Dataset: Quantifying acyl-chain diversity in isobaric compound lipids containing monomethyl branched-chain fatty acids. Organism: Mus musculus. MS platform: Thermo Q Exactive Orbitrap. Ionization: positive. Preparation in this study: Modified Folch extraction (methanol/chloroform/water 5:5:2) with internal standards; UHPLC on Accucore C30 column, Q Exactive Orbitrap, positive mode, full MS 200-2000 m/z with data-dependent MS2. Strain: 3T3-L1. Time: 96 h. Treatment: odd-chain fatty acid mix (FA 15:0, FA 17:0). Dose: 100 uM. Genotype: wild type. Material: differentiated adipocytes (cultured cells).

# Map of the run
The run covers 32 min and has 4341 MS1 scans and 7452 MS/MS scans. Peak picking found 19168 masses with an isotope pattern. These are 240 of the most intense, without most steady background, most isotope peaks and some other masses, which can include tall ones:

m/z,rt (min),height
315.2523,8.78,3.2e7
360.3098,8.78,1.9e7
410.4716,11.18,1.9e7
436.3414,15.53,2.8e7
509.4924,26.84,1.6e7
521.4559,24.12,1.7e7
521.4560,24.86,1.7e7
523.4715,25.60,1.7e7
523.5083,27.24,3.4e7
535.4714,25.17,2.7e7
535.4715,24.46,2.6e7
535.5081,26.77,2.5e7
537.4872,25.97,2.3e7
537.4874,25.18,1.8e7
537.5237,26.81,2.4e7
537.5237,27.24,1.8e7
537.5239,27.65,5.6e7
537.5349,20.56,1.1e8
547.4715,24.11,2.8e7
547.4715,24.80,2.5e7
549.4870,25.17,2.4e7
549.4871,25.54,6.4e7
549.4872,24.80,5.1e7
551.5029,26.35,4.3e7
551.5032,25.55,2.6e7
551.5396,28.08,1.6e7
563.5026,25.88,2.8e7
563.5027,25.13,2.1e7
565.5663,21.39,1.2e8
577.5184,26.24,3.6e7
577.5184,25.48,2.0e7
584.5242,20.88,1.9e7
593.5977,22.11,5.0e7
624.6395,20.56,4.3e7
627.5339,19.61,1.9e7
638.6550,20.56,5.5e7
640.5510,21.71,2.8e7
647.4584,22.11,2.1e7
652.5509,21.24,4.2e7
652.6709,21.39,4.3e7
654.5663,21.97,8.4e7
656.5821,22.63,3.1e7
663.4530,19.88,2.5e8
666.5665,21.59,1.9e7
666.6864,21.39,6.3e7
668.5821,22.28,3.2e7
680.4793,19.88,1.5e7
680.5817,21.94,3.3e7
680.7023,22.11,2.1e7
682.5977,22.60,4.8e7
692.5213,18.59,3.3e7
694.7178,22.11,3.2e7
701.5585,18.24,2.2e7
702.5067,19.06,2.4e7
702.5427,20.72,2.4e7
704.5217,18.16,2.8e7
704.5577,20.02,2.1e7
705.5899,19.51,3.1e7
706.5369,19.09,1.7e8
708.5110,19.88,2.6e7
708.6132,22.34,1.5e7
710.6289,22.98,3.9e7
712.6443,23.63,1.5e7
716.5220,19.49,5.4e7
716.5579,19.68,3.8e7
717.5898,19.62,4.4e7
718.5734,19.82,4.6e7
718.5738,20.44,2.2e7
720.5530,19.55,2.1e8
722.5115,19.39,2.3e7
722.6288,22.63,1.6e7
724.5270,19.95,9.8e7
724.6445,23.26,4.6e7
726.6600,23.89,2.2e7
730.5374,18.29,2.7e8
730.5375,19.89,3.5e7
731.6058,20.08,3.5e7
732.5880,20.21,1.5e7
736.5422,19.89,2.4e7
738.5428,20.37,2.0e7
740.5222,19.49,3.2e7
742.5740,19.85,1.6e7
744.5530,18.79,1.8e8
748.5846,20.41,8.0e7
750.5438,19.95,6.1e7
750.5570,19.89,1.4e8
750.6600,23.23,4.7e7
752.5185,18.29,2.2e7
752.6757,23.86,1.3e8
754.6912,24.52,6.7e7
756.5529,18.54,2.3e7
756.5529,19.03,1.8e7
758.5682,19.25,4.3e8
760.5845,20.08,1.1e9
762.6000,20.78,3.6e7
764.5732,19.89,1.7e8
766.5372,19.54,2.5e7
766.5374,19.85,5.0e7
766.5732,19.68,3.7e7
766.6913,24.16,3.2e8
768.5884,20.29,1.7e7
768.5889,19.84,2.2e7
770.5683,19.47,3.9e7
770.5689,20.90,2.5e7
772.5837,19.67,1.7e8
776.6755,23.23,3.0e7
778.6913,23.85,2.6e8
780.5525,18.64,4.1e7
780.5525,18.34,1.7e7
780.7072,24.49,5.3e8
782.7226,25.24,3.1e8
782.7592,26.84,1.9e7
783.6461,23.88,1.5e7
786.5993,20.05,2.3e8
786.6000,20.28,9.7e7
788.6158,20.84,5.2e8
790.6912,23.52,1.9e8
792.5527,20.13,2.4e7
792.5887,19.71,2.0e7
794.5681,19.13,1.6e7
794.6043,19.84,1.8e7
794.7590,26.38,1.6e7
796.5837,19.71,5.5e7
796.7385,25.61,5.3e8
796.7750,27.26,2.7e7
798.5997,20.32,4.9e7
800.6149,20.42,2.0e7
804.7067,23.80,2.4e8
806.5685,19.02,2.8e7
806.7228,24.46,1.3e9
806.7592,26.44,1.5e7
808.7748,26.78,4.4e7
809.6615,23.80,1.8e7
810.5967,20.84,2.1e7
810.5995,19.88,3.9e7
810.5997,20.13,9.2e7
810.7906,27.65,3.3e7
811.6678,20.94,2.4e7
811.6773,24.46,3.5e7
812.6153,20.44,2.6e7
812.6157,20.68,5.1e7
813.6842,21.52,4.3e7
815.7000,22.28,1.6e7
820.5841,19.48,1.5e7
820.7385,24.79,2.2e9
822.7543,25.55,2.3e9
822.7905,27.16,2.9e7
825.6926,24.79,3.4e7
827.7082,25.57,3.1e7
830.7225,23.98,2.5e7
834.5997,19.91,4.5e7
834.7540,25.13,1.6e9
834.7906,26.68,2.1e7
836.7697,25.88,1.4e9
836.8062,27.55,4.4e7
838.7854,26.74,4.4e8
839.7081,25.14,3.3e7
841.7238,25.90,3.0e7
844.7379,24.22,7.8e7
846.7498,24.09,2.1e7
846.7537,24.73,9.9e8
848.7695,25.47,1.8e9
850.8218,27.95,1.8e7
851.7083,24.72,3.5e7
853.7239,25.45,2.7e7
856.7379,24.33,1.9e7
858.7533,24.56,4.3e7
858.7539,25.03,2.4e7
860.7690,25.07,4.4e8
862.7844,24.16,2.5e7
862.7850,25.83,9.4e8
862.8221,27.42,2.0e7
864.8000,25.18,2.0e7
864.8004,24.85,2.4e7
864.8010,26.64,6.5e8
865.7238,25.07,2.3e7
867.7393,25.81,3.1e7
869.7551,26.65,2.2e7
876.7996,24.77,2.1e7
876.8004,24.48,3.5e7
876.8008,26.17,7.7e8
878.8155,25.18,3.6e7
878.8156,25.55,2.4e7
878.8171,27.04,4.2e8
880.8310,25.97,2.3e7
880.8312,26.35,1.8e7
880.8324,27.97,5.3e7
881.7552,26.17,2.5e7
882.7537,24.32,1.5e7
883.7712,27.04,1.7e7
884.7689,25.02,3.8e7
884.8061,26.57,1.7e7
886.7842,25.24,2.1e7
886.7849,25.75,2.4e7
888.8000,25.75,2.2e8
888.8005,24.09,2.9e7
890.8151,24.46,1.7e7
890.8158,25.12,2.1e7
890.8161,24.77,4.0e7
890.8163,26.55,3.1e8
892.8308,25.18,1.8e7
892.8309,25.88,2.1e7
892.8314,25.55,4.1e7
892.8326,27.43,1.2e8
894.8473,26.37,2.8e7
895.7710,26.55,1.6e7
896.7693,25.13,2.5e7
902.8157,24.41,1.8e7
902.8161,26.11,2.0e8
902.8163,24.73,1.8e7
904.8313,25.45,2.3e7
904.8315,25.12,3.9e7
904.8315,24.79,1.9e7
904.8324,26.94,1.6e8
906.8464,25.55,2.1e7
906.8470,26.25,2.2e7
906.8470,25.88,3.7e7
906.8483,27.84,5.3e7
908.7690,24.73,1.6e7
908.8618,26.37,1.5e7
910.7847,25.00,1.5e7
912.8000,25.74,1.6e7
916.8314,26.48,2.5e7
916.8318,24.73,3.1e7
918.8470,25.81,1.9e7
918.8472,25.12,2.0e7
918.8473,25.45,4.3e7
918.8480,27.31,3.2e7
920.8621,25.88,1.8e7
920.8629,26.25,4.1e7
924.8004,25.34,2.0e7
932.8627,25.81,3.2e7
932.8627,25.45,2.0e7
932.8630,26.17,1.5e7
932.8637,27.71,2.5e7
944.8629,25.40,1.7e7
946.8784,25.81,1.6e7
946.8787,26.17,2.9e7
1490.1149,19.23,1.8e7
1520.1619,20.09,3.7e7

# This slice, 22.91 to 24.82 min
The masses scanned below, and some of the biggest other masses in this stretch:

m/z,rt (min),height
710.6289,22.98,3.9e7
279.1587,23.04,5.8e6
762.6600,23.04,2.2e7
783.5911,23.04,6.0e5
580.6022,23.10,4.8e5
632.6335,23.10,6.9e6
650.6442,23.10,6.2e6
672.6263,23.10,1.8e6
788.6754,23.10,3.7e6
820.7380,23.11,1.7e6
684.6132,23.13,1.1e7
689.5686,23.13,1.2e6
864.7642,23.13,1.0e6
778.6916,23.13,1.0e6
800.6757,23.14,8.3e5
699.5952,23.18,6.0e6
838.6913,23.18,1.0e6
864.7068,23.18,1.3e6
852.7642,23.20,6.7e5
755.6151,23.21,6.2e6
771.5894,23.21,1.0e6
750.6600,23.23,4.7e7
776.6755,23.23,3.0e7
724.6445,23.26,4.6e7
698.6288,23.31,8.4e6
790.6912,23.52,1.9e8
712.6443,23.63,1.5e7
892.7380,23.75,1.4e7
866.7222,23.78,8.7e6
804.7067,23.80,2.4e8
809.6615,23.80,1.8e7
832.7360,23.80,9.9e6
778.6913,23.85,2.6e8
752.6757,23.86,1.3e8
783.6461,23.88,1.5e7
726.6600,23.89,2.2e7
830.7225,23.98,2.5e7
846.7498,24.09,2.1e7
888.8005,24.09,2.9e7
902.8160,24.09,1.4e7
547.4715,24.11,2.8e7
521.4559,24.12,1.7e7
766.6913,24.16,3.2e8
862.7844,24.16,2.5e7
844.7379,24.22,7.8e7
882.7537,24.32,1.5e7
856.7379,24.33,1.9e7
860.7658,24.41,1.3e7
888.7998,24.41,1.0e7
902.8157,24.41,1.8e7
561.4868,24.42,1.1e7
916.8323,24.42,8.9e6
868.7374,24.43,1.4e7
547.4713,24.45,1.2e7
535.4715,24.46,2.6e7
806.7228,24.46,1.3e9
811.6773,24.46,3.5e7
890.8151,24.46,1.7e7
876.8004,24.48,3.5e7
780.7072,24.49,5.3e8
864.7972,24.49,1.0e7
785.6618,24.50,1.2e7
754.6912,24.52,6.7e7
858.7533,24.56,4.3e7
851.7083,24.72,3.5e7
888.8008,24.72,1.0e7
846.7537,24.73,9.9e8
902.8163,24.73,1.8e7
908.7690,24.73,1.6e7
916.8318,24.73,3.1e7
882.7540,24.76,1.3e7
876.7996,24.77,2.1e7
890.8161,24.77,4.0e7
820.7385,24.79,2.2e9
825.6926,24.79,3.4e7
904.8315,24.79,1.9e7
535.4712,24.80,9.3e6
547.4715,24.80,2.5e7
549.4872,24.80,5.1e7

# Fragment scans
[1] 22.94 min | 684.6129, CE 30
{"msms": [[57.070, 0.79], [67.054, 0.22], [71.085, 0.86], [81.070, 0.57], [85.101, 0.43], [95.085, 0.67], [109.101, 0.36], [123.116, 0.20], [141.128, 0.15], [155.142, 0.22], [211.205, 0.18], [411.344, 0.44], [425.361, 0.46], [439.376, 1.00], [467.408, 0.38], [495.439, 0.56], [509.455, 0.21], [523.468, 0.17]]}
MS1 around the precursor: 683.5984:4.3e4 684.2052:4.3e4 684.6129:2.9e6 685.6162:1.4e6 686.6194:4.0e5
triacylglycerol; TG 38:0; C41H78O6; [M+NH4]+.
Fragment ions:
  57.070 C4H9+
  67.054 C5H7+
  71.085 C5H11+
  81.070 C6H9+
  85.101 C6H13+
  95.085 C7H11+
  109.101 C8H13+
  123.116 C9H15+
  141.128 C9H17O+
  155.142 C10H19O+
  211.205 C14H27O+
  425.361 C26H49O4+
  439.376 C27H51O4+
  467.408 C29H55O4+
  495.439 C31H59O4+ loss of C10H23NO2
  509.455 C32H61O4+ loss of C9H21NO2

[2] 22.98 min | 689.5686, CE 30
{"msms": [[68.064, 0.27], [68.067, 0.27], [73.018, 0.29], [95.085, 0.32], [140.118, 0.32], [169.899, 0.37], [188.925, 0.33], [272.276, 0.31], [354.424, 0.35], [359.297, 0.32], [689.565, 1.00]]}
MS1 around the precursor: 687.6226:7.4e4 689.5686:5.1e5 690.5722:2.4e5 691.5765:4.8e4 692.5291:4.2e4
Appears at about the same time as scan 1, and the two masses fit one molecule, C41H78O6, as [M+NH4]+ there and [M+Na]+ here. The ion is then C41H78NaO6+.

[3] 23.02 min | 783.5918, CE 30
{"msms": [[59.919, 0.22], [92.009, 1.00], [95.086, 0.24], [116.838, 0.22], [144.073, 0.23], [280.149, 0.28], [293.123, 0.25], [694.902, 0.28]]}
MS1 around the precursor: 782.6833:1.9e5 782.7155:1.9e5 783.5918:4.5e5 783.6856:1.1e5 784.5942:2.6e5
Ion formula C47H84KO6+; adduct and structure open. This ion alone may not settle the call. Much of the strong signal is not assigned to this ion.

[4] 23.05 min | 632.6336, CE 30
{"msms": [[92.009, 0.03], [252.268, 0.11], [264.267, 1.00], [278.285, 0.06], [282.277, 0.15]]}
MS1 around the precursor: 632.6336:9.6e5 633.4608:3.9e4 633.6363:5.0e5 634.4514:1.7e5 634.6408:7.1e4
Fragments are those of a ceramide. Mass fits Cer 18:1;O2/24:0, C42H83NO3, as [M+H-H2O]+.
Fragment ions:
  252.268 C17H34N+
  264.267 C18H34N+

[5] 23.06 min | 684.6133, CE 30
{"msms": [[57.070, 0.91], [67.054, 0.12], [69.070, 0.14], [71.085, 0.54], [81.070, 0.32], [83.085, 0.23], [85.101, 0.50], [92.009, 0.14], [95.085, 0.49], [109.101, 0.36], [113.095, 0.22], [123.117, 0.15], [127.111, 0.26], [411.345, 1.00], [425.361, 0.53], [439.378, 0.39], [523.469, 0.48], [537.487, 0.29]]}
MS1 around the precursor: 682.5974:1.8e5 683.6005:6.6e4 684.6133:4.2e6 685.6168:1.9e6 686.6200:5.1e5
Level 3: TG 38:0 | C41H78O6 | [M+NH4]+.
Fragment ions:
  57.070 C4H9+
  67.054 C5H7+
  69.070 C5H9+
  71.085 C5H11+
  81.070 C6H9+
  83.085 C6H11+
  85.101 C6H13+
  95.085 C7H11+
  109.101 C8H13+
  113.095 C7H13O+
  123.117 C9H15+
  127.111 C8H15O+
  411.345 C25H47O4+
  425.361 C26H49O4+
  439.378 C27H51O4+
  523.469 C33H63O4+ loss of C8H19NO2
  537.487 C34H65O4+ loss of C7H17NO2

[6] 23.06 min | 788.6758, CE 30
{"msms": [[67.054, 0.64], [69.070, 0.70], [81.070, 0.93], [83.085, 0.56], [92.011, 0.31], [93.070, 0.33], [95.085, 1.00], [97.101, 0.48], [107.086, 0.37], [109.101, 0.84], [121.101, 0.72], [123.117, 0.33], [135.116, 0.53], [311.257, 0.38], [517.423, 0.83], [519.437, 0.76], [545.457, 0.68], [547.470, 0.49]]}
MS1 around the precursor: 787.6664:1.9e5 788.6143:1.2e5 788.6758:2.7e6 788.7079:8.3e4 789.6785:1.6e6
Level 3: TG 46:4 | C49H86O6 | [M+NH4]+.
Fragment ions:
  67.054 C5H7+
  69.070 C5H9+
  81.070 C6H9+
  83.085 C6H11+
  93.070 C7H9+
  95.085 C7H11+
  97.101 C7H13+
  107.086 C8H11+
  109.101 C8H13+
  121.101 C9H13+
  123.117 C9H15+
  135.116 C10H15+
  311.257 C19H35O3+
  517.423 C33H57O4+
  545.457 C35H61O4+
  547.470 C35H63O4+

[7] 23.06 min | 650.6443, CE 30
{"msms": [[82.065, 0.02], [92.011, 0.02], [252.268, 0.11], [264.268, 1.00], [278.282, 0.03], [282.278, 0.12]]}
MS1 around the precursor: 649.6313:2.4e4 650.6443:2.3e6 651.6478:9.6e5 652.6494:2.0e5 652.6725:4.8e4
The fragments point to ceramide: Cer 18:1;O2/24:0, C42H83NO3, [M+H]+. Double-bond positions are not determined.
Fragment ions:
  252.268 C17H34N+
  264.268 C18H34N+
  282.278 C18H36NO+

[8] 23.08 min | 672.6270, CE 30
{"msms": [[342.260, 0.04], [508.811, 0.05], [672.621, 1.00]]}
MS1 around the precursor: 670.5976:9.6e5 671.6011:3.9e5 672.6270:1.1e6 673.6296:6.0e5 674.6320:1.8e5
Comes out with scan 7, and the two masses fit one molecule, C42H83NO3, as [M+H]+ there and [M+Na]+ here. So this ion is probably C42H83NNaO3+.

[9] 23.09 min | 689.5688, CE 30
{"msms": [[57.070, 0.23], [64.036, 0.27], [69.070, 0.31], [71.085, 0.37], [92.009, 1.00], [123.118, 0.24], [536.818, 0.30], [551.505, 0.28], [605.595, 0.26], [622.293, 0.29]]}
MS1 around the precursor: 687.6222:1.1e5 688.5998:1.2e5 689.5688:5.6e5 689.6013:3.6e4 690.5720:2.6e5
Comes out with scan 1, and together they fit one molecule, C41H78O6, as [M+NH4]+ there and [M+Na]+ here. That would make the ion C41H78NaO6+.
Fragment ions:
  57.070 C4H9+
  69.070 C5H9+
  71.085 C5H11+

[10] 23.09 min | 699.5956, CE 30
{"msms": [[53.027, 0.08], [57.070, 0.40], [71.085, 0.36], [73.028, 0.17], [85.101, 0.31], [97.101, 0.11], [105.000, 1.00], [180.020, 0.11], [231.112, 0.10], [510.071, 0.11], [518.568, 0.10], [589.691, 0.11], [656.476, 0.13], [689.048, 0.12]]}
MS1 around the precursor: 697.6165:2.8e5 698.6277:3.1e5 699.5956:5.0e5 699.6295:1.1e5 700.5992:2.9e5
Best ion formula, uncertain: C42H83O5S+. A better scan would help confirm this. (p = 0.71).
Ranked candidates for C42H82O5S [M+H]+:
  0.17 octadecyl 3-(3-octadecoxy-3-oxopropyl)sulfinylpropanoate, CCCCCCCCCCCCCCCCCCOC(=O)CCS(=O)CCC(=O)OCCCCCCCCCCCCCCCCCC
  0.83 something else
Fragment ions:
  57.070 C4H9+
  71.085 C5H11+
  73.028 C3H5O2+
  85.101 C6H13+
  97.101 C7H13+
  105.000 C3H5O2S+

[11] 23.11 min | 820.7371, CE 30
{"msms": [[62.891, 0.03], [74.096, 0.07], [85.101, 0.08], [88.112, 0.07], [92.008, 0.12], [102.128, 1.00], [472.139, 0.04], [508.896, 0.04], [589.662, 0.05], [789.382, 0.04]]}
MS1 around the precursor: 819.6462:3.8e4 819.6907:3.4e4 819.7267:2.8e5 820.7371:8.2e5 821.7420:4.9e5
Best ion formula, uncertain: C51H98NO6+. (p = 0.53).
Fragment ions:
  85.101 C6H13+
  589.662 C42H85+

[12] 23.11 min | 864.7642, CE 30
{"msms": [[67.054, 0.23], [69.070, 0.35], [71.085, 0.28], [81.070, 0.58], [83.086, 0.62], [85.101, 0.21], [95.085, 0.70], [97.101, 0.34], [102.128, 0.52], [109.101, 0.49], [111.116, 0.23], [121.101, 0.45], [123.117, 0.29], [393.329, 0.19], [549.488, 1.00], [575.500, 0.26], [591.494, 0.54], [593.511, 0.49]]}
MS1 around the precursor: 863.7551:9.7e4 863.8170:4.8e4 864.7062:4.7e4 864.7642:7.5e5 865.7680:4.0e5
Ion formula C53H102NO7+; adduct and structure open. (p = 0.94). Likely class: Glycerolipids.
Fragment ions:
  67.054 C5H7+
  69.070 C5H9+
  71.085 C5H11+
  81.070 C6H9+
  83.086 C6H11+
  85.101 C6H13+
  95.085 C7H11+
  97.101 C7H13+
  109.101 C8H13+
  111.116 C8H15+
  121.101 C9H13+
  123.117 C9H15+
  549.488 C35H65O4+
  575.500 C37H67O4+
  593.511 C37H69O5+

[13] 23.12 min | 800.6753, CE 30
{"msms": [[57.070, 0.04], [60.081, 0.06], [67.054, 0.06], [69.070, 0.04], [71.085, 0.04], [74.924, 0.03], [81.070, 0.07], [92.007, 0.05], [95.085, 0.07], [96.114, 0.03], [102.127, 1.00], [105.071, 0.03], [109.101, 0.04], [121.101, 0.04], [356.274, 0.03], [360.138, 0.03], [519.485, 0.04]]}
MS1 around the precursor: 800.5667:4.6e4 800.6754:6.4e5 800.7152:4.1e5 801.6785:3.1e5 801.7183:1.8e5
Best ion formula, uncertain: C48H91NNaO6+. This ion alone may not settle the call. (p = 0.61).
Fragment ions:
  60.081 C3H10N+
  67.054 C5H7+
  81.070 C6H9+
  95.085 C7H11+
  102.127 C6H16N+

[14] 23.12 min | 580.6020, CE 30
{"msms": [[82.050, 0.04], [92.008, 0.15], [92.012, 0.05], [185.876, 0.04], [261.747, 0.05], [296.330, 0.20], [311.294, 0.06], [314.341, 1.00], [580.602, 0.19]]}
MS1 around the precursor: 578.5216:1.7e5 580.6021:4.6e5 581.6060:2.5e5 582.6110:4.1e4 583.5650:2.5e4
Ion formula C38H78NO2+; adduct and structure open. (p = 0.99). Likely class: Fatty Acyls.
Fragment ions:
  296.330 C20H42N+
  311.294 C20H39O2+
  314.341 C20H44NO+
  580.602 C38H78NO2+ precursor

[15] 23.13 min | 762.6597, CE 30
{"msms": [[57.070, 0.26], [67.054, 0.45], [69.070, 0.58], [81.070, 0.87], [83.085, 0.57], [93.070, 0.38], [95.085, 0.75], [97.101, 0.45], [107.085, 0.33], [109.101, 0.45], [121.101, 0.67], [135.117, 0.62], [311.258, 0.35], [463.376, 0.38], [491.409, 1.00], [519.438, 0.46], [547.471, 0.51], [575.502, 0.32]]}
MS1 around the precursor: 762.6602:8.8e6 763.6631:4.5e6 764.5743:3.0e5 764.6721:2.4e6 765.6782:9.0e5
triacylglycerol; TG 44:3; C47H84O6; [M+NH4]+. Sum composition; the individual chains are not resolved.
Fragment ions:
  57.070 C4H9+
  67.054 C5H7+
  69.070 C5H9+
  81.070 C6H9+
  83.085 C6H11+
  93.070 C7H9+
  95.085 C7H11+
  97.101 C7H13+
  107.085 C8H11+
  109.101 C8H13+
  121.101 C9H13+
  135.117 C10H15+
  311.258 C19H35O3+
  463.376 C29H51O4+
  491.409 C31H55O4+
  519.438 C33H59O4+
  547.471 C35H63O4+
  575.502 C37H67O4+ loss of C10H21NO2

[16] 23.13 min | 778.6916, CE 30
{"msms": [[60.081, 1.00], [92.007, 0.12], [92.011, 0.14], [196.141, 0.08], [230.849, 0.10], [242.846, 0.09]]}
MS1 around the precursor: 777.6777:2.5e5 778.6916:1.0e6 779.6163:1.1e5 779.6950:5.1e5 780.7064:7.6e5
Best ion formula, uncertain: C48H92NO6+. (p = 0.60)

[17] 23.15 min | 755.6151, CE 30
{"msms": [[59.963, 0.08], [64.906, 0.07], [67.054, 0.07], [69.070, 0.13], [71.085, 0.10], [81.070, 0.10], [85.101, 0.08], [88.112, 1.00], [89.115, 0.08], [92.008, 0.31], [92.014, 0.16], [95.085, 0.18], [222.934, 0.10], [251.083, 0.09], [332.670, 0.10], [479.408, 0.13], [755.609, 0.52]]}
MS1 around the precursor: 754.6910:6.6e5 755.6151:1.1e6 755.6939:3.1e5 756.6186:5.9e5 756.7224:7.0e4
By mass alone: 95.085 C7H11+, 88.112 C5H14N+, 85.101 C6H13+, 81.070 C6H9+, 71.085 C5H11+, 69.070 C5H9+, 67.054 C5H7+.

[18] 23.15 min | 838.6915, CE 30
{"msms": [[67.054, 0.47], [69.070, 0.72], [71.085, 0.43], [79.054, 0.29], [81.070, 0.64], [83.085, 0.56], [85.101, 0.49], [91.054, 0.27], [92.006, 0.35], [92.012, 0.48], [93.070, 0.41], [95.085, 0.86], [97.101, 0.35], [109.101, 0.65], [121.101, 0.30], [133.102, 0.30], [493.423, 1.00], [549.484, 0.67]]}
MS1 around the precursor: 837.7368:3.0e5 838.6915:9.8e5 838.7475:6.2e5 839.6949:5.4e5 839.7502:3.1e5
Best ion formula, uncertain: C53H92NO6+. (p = 0.82).
Fragment ions:
  67.054 C5H7+
  69.070 C5H9+
  71.085 C5H11+
  79.054 C6H7+
  81.070 C6H9+
  83.085 C6H11+
  85.101 C6H13+
  91.054 C7H7+
  93.070 C7H9+
  95.085 C7H11+
  97.101 C7H13+
  109.101 C8H13+
  121.101 C9H13+
  133.102 C10H13+
  493.423 C31H57O4+
  549.484 C35H65O4+

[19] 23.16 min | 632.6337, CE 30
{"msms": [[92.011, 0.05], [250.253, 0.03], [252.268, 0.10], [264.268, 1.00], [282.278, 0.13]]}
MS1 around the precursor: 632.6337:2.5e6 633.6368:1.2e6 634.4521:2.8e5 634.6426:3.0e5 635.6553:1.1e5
Level 3: Cer 18:1;O2/24:0 | C42H83NO3 | [M+H-H2O]+. Double-bond positions are not determined.
Fragment ions:
  252.268 C17H34N+
  264.268 C18H34N+
  282.278 C18H36NO+

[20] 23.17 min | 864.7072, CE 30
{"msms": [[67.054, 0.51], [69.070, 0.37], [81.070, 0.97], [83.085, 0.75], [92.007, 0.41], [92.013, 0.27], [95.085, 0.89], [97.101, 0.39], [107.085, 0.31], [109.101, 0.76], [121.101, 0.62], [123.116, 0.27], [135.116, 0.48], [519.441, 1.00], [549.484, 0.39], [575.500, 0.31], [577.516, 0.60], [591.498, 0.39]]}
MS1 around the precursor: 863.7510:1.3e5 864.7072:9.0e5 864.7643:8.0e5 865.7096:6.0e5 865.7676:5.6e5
Best ion formula, uncertain: C55H94NO6+. (p = 0.80).
Fragment ions:
  67.054 C5H7+
  69.070 C5H9+
  81.070 C6H9+
  83.085 C6H11+
  95.085 C7H11+
  97.101 C7H13+
  107.085 C8H11+
  109.101 C8H13+
  121.101 C9H13+
  123.116 C9H15+
  135.116 C10H15+
  519.441 C33H59O4+
  549.484 C35H65O4+
  575.500 C37H67O4+
  577.516 C37H69O4+
  591.498 C37H67O5+

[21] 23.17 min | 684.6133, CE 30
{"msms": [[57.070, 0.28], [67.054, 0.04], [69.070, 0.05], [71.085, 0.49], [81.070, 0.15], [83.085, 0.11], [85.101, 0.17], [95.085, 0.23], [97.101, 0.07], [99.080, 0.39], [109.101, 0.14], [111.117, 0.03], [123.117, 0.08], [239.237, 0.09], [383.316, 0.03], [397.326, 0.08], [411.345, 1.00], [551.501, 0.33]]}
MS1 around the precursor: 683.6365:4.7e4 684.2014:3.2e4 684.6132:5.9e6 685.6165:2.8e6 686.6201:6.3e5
Level 3: TG 38:0 | C41H78O6 | [M+NH4]+. Sum composition; the individual chains are not resolved.
Fragment ions:
  57.070 C4H9+
  67.054 C5H7+
  69.070 C5H9+
  71.085 C5H11+
  81.070 C6H9+
  83.085 C6H11+
  85.101 C6H13+
  95.085 C7H11+
  97.101 C7H13+
  99.080 C6H11O+
  109.101 C8H13+
  123.117 C9H15+
  239.237 C16H31O+
  411.345 C25H47O4+
  551.501 C35H67O4+ loss of C6H15NO2

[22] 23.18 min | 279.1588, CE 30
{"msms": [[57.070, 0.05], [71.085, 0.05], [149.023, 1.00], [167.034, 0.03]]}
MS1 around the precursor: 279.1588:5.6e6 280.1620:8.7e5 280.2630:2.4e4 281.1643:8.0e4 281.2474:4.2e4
Tentatively MEHP, CCCCC(CC)COC(=O)c1ccccc1C(=O)O (C16H22O4, [M+H]+). (p = 0.66). Likely class: Benzene and substituted derivatives.
Ranked candidates for C16H22O4 [M+H]+:
  0.66 MEHP, CCCCC(CC)COC(=O)c1ccccc1C(=O)O
  0.04 Octyl hydrogen phthalate, CCCCCCCCOC(=O)c1ccccc1C(=O)O
  0.30 something else
Fragment ions:
  57.070 C4H9+
  71.085 C5H11+
  149.023 C8H5O3+ loss of C8H18O

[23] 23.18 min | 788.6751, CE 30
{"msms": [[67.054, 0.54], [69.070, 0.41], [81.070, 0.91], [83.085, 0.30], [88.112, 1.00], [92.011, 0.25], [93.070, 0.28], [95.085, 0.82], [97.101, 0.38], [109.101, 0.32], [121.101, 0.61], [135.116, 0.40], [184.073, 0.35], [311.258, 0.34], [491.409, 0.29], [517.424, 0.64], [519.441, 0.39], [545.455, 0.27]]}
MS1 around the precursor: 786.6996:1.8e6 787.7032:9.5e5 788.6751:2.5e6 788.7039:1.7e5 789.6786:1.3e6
Precursor ion composition C49H90NO6+; no structure assigned.
Fragment ions:
  67.054 C5H7+
  69.070 C5H9+
  81.070 C6H9+
  83.085 C6H11+
  88.112 C5H14N+
  93.070 C7H9+
  95.085 C7H11+
  97.101 C7H13+
  109.101 C8H13+
  121.101 C9H13+
  135.116 C10H15+
  311.258 C19H35O3+
  491.409 C31H55O4+
  517.424 C33H57O4+
  519.441 C33H59O4+
  545.455 C35H61O4+

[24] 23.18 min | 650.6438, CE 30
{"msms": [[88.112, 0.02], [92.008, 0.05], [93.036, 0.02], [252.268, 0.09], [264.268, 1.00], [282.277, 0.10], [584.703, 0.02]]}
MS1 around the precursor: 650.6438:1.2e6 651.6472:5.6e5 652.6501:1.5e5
Cer 18:1;O2/24:0, C42H83NO3, [M+H]+; ceramide by its class-specific fragments. Double-bond positions are not determined.
Fragment ions:
  252.268 C17H34N+
  264.268 C18H34N+

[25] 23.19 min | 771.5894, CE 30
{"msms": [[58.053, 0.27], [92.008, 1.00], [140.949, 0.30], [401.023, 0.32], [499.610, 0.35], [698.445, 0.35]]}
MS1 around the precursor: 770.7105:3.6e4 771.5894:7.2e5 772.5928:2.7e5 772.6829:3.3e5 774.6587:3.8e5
Ion formula C46H84KO6+; adduct and structure open. This ion alone may not settle the call. Much of the strong signal is not assigned to this ion.

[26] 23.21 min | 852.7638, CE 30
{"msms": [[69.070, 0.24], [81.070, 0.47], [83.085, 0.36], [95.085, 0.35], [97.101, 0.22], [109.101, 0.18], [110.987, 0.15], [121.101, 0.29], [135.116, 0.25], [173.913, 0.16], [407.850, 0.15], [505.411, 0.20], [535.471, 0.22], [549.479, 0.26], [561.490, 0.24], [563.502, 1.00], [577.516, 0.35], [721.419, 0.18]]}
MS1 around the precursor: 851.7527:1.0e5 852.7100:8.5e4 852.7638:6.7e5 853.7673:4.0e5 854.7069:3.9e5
Likely formula C52H98O7 ([M+NH4]+, ion C52H102NO7+). (p = 0.77).
Fragment ions:
  69.070 C5H9+
  81.070 C6H9+
  83.085 C6H11+
  95.085 C7H11+
  97.101 C7H13+
  109.101 C8H13+
  121.101 C9H13+
  135.116 C10H15+
  535.471 C34H63O4+
  563.502 C36H67O4+
  577.516 C37H69O4+

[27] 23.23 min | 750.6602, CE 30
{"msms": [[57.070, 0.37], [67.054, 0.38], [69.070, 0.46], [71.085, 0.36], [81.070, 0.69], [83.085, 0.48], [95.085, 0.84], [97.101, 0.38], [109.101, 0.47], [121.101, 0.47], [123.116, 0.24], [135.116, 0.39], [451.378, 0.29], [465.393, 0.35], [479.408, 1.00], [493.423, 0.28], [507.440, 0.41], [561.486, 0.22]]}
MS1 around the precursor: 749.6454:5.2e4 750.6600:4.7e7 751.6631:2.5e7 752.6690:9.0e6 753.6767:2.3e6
Elutes with scan 25, and together they fit one molecule, C46H84O6, as [M+K]+ there and [M+NH4]+ here. [M+NH4]+ of TG 43:2, C46H84O6 (rule-based lipid annotation). Sum composition; the individual chains are not resolved.
Fragment ions:
  57.070 C4H9+
  67.054 C5H7+
  69.070 C5H9+
  71.085 C5H11+
  81.070 C6H9+
  83.085 C6H11+
  95.085 C7H11+
  97.101 C7H13+
  109.101 C8H13+
  121.101 C9H13+
  123.116 C9H15+
  135.116 C10H15+
  451.378 C28H51O4+
  465.393 C29H53O4+
  479.408 C30H55O4+
  493.423 C31H57O4+
  507.440 C32H59O4+
  561.486 C36H65O4+ loss of C10H23NO2

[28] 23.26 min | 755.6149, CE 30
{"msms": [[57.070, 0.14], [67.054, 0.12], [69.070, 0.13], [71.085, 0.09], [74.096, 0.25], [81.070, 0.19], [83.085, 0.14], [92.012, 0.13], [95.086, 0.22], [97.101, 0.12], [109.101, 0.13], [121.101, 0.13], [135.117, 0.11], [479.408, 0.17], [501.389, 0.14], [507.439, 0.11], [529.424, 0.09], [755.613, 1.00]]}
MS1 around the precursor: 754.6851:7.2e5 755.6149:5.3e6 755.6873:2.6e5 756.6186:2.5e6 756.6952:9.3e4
Elutes with scan 27, and together they fit one molecule, C46H84O6, as [M+NH4]+ there and [M+Na]+ here. So this ion is probably C46H84NaO6+.
Fragment ions:
  57.070 C4H9+
  67.054 C5H7+
  69.070 C5H9+
  71.085 C5H11+
  81.070 C6H9+
  83.085 C6H11+
  95.086 C7H11+
  97.101 C7H13+
  109.101 C8H13+
  121.101 C9H13+
  135.117 C10H15+
  501.389 C30H54NaO4+
  529.424 C34H57O4+
  755.613 C46H84NaO6+ precursor

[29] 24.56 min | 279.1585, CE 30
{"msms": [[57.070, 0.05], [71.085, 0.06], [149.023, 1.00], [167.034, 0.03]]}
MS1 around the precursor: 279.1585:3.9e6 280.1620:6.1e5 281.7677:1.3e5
Tentatively MEHP, CCCCC(CC)COC(=O)c1ccccc1C(=O)O (C16H22O4, [M+H]+). (p = 0.66). Likely class: Benzene and substituted derivatives.
Ranked candidates for C16H22O4 [M+H]+:
  0.66 MEHP, CCCCC(CC)COC(=O)c1ccccc1C(=O)O
  0.04 Octyl hydrogen phthalate, CCCCCCCCOC(=O)c1ccccc1C(=O)O
  0.30 something else
Fragment ions:
  57.070 C4H9+
  71.085 C5H11+
  149.023 C8H5O3+ loss of C8H18O

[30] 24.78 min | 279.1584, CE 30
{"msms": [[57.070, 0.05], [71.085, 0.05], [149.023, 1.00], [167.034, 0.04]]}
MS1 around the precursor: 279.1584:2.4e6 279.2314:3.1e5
Tentatively MEHP, CCCCC(CC)COC(=O)c1ccccc1C(=O)O (C16H22O4, [M+H]+). (p = 0.66). Likely class: Benzene and substituted derivatives.
Ranked candidates for C16H22O4 [M+H]+:
  0.66 MEHP, CCCCC(CC)COC(=O)c1ccccc1C(=O)O
  0.04 Octyl hydrogen phthalate, CCCCCCCCOC(=O)c1ccccc1C(=O)O
  0.30 something else
Fragment ions:
  57.070 C4H9+
  71.085 C5H11+
  149.023 C8H5O3+ loss of C8H18O

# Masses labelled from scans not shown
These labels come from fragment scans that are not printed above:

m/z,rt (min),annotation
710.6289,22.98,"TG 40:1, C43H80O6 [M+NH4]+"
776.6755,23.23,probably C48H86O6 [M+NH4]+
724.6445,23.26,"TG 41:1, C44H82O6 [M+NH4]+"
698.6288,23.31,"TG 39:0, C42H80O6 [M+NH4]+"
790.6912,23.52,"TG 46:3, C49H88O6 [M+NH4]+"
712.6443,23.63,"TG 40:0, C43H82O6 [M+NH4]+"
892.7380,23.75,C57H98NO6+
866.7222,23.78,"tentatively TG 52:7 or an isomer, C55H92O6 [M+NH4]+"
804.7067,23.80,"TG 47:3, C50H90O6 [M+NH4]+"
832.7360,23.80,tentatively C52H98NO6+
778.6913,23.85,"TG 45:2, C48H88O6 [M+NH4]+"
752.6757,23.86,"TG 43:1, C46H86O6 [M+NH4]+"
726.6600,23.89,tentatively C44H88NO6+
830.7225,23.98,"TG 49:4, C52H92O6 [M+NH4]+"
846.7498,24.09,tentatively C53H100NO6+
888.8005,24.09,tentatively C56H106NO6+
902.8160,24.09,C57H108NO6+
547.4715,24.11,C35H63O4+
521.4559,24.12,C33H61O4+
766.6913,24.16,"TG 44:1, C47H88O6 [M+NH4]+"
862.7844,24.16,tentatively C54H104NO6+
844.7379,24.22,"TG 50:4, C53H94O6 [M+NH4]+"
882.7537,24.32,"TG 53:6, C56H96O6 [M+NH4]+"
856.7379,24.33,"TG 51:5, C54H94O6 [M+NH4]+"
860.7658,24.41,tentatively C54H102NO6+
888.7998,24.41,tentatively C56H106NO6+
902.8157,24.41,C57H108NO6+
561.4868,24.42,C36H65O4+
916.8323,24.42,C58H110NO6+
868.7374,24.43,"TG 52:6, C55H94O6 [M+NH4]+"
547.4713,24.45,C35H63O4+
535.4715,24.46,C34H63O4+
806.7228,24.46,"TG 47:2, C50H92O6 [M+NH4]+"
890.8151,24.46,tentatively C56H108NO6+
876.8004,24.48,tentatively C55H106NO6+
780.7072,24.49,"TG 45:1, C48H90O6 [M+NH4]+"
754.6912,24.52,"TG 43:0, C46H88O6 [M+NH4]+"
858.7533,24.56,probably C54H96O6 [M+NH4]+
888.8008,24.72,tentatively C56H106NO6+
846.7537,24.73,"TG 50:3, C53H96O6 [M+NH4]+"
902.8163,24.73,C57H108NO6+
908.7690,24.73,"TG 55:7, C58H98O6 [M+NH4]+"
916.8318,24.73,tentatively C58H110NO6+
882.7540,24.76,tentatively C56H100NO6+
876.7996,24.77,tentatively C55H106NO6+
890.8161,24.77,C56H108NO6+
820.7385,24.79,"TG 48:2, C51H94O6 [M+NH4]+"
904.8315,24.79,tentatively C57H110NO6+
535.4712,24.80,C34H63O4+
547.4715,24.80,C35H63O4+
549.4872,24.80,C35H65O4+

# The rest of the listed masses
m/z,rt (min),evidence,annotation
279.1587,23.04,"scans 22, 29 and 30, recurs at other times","tentatively MEHP, C16H22O4 [M+H]+, usually a lab contaminant (perhaps background, or a peak's tail)"
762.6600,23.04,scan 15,"TG 44:3, C47H84O6 [M+NH4]+"
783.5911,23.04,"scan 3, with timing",probably [M+K]+ of the molecule that gives 762.6600 (TG 44:3)
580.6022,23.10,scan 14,C38H78NO2+
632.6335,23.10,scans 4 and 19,"Cer 18:1;O2/24:0, C42H83NO3 [M+H-H2O]+"
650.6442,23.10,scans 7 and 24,"Cer 18:1;O2/24:0, C42H83NO3 [M+H]+"
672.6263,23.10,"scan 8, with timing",probably [M+Na]+ of the molecule that gives 650.6442 (Cer 18:1;O2/24:0)
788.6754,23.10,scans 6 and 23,"TG 46:4, C49H86O6 [M+NH4]+"
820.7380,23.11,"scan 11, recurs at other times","tentatively C51H98NO6+ (perhaps background, or a peak's tail)"
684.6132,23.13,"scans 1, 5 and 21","TG 38:0, C41H78O6 [M+NH4]+"
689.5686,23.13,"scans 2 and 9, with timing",probably [M+Na]+ of the molecule that gives 684.6132 (TG 38:0)
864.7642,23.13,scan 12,C53H102NO7+
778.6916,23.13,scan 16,tentatively C48H92NO6+
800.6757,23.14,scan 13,tentatively C48H91NNaO6+
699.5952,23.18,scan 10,tentatively C42H83O5S+
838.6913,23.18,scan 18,tentatively C53H92NO6+
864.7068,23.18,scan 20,tentatively C55H94NO6+
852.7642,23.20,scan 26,probably C52H98O7 [M+NH4]+
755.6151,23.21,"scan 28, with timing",probably [M+Na]+ of the molecule that gives 750.6600 (TG 43:2)
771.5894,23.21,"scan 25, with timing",probably [M+K]+ of the molecule that gives 750.6600 (TG 43:2)
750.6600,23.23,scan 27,"TG 43:2, C46H84O6 [M+NH4]+"
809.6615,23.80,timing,probably [M+Na]+ of the molecule that gives 804.7067 (TG 47:3)
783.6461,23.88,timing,probably [M+Na]+ of the molecule that gives 778.6913 (TG 45:2)
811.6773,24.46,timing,probably [M+Na]+ of the molecule that gives 806.7228 (TG 47:2)
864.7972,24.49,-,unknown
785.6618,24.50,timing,probably [M+Na]+ of the molecule that gives 780.7072 (TG 45:1)
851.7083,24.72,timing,probably [M+Na]+ of the molecule that gives 846.7537 (TG 50:3)
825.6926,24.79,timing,probably [M+Na]+ of the molecule that gives 820.7385 (TG 48:2)

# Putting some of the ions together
- At 23.04 min, 2 masses probably come from one molecule, TG 44:3 (C47H84O6): 762.6600 [M+NH4]+ and 783.5911 [M+K]+.
- At 23.10 min, 2 masses probably come from one molecule, Cer 18:1;O2/24:0 (C42H83NO3): 650.6442 [M+H]+ and 672.6263 [M+Na]+.
- At 23.13 min, 2 masses probably come from one molecule, TG 38:0 (C41H78O6): 684.6132 [M+NH4]+ and 689.5686 [M+Na]+.
- At 23.23 min, 3 masses probably come from one molecule, TG 43:2 (C46H84O6): 750.6600 [M+NH4]+, 755.6151 [M+Na]+ and 771.5894 [M+K]+.
- At 23.80 min, 2 masses probably come from one molecule, TG 47:3 (C50H90O6): 804.7067 [M+NH4]+ and 809.6615 [M+Na]+.
- At 23.85 min, 2 masses probably come from one molecule, TG 45:2 (C48H88O6): 778.6913 [M+NH4]+ and 783.6461 [M+Na]+.
- At 24.46 min, 2 masses probably come from one molecule, TG 47:2 (C50H92O6): 806.7228 [M+NH4]+ and 811.6773 [M+Na]+.
- At 24.49 min, 2 masses probably come from one molecule, TG 45:1 (C48H90O6): 780.7072 [M+NH4]+ and 785.6618 [M+Na]+.
- At 24.73 min, 2 masses probably come from one molecule, TG 50:3 (C53H96O6): 846.7537 [M+NH4]+ and 851.7083 [M+Na]+.
- At 24.79 min, 2 masses probably come from one molecule, TG 48:2 (C51H94O6): 820.7385 [M+NH4]+ and 825.6926 [M+Na]+.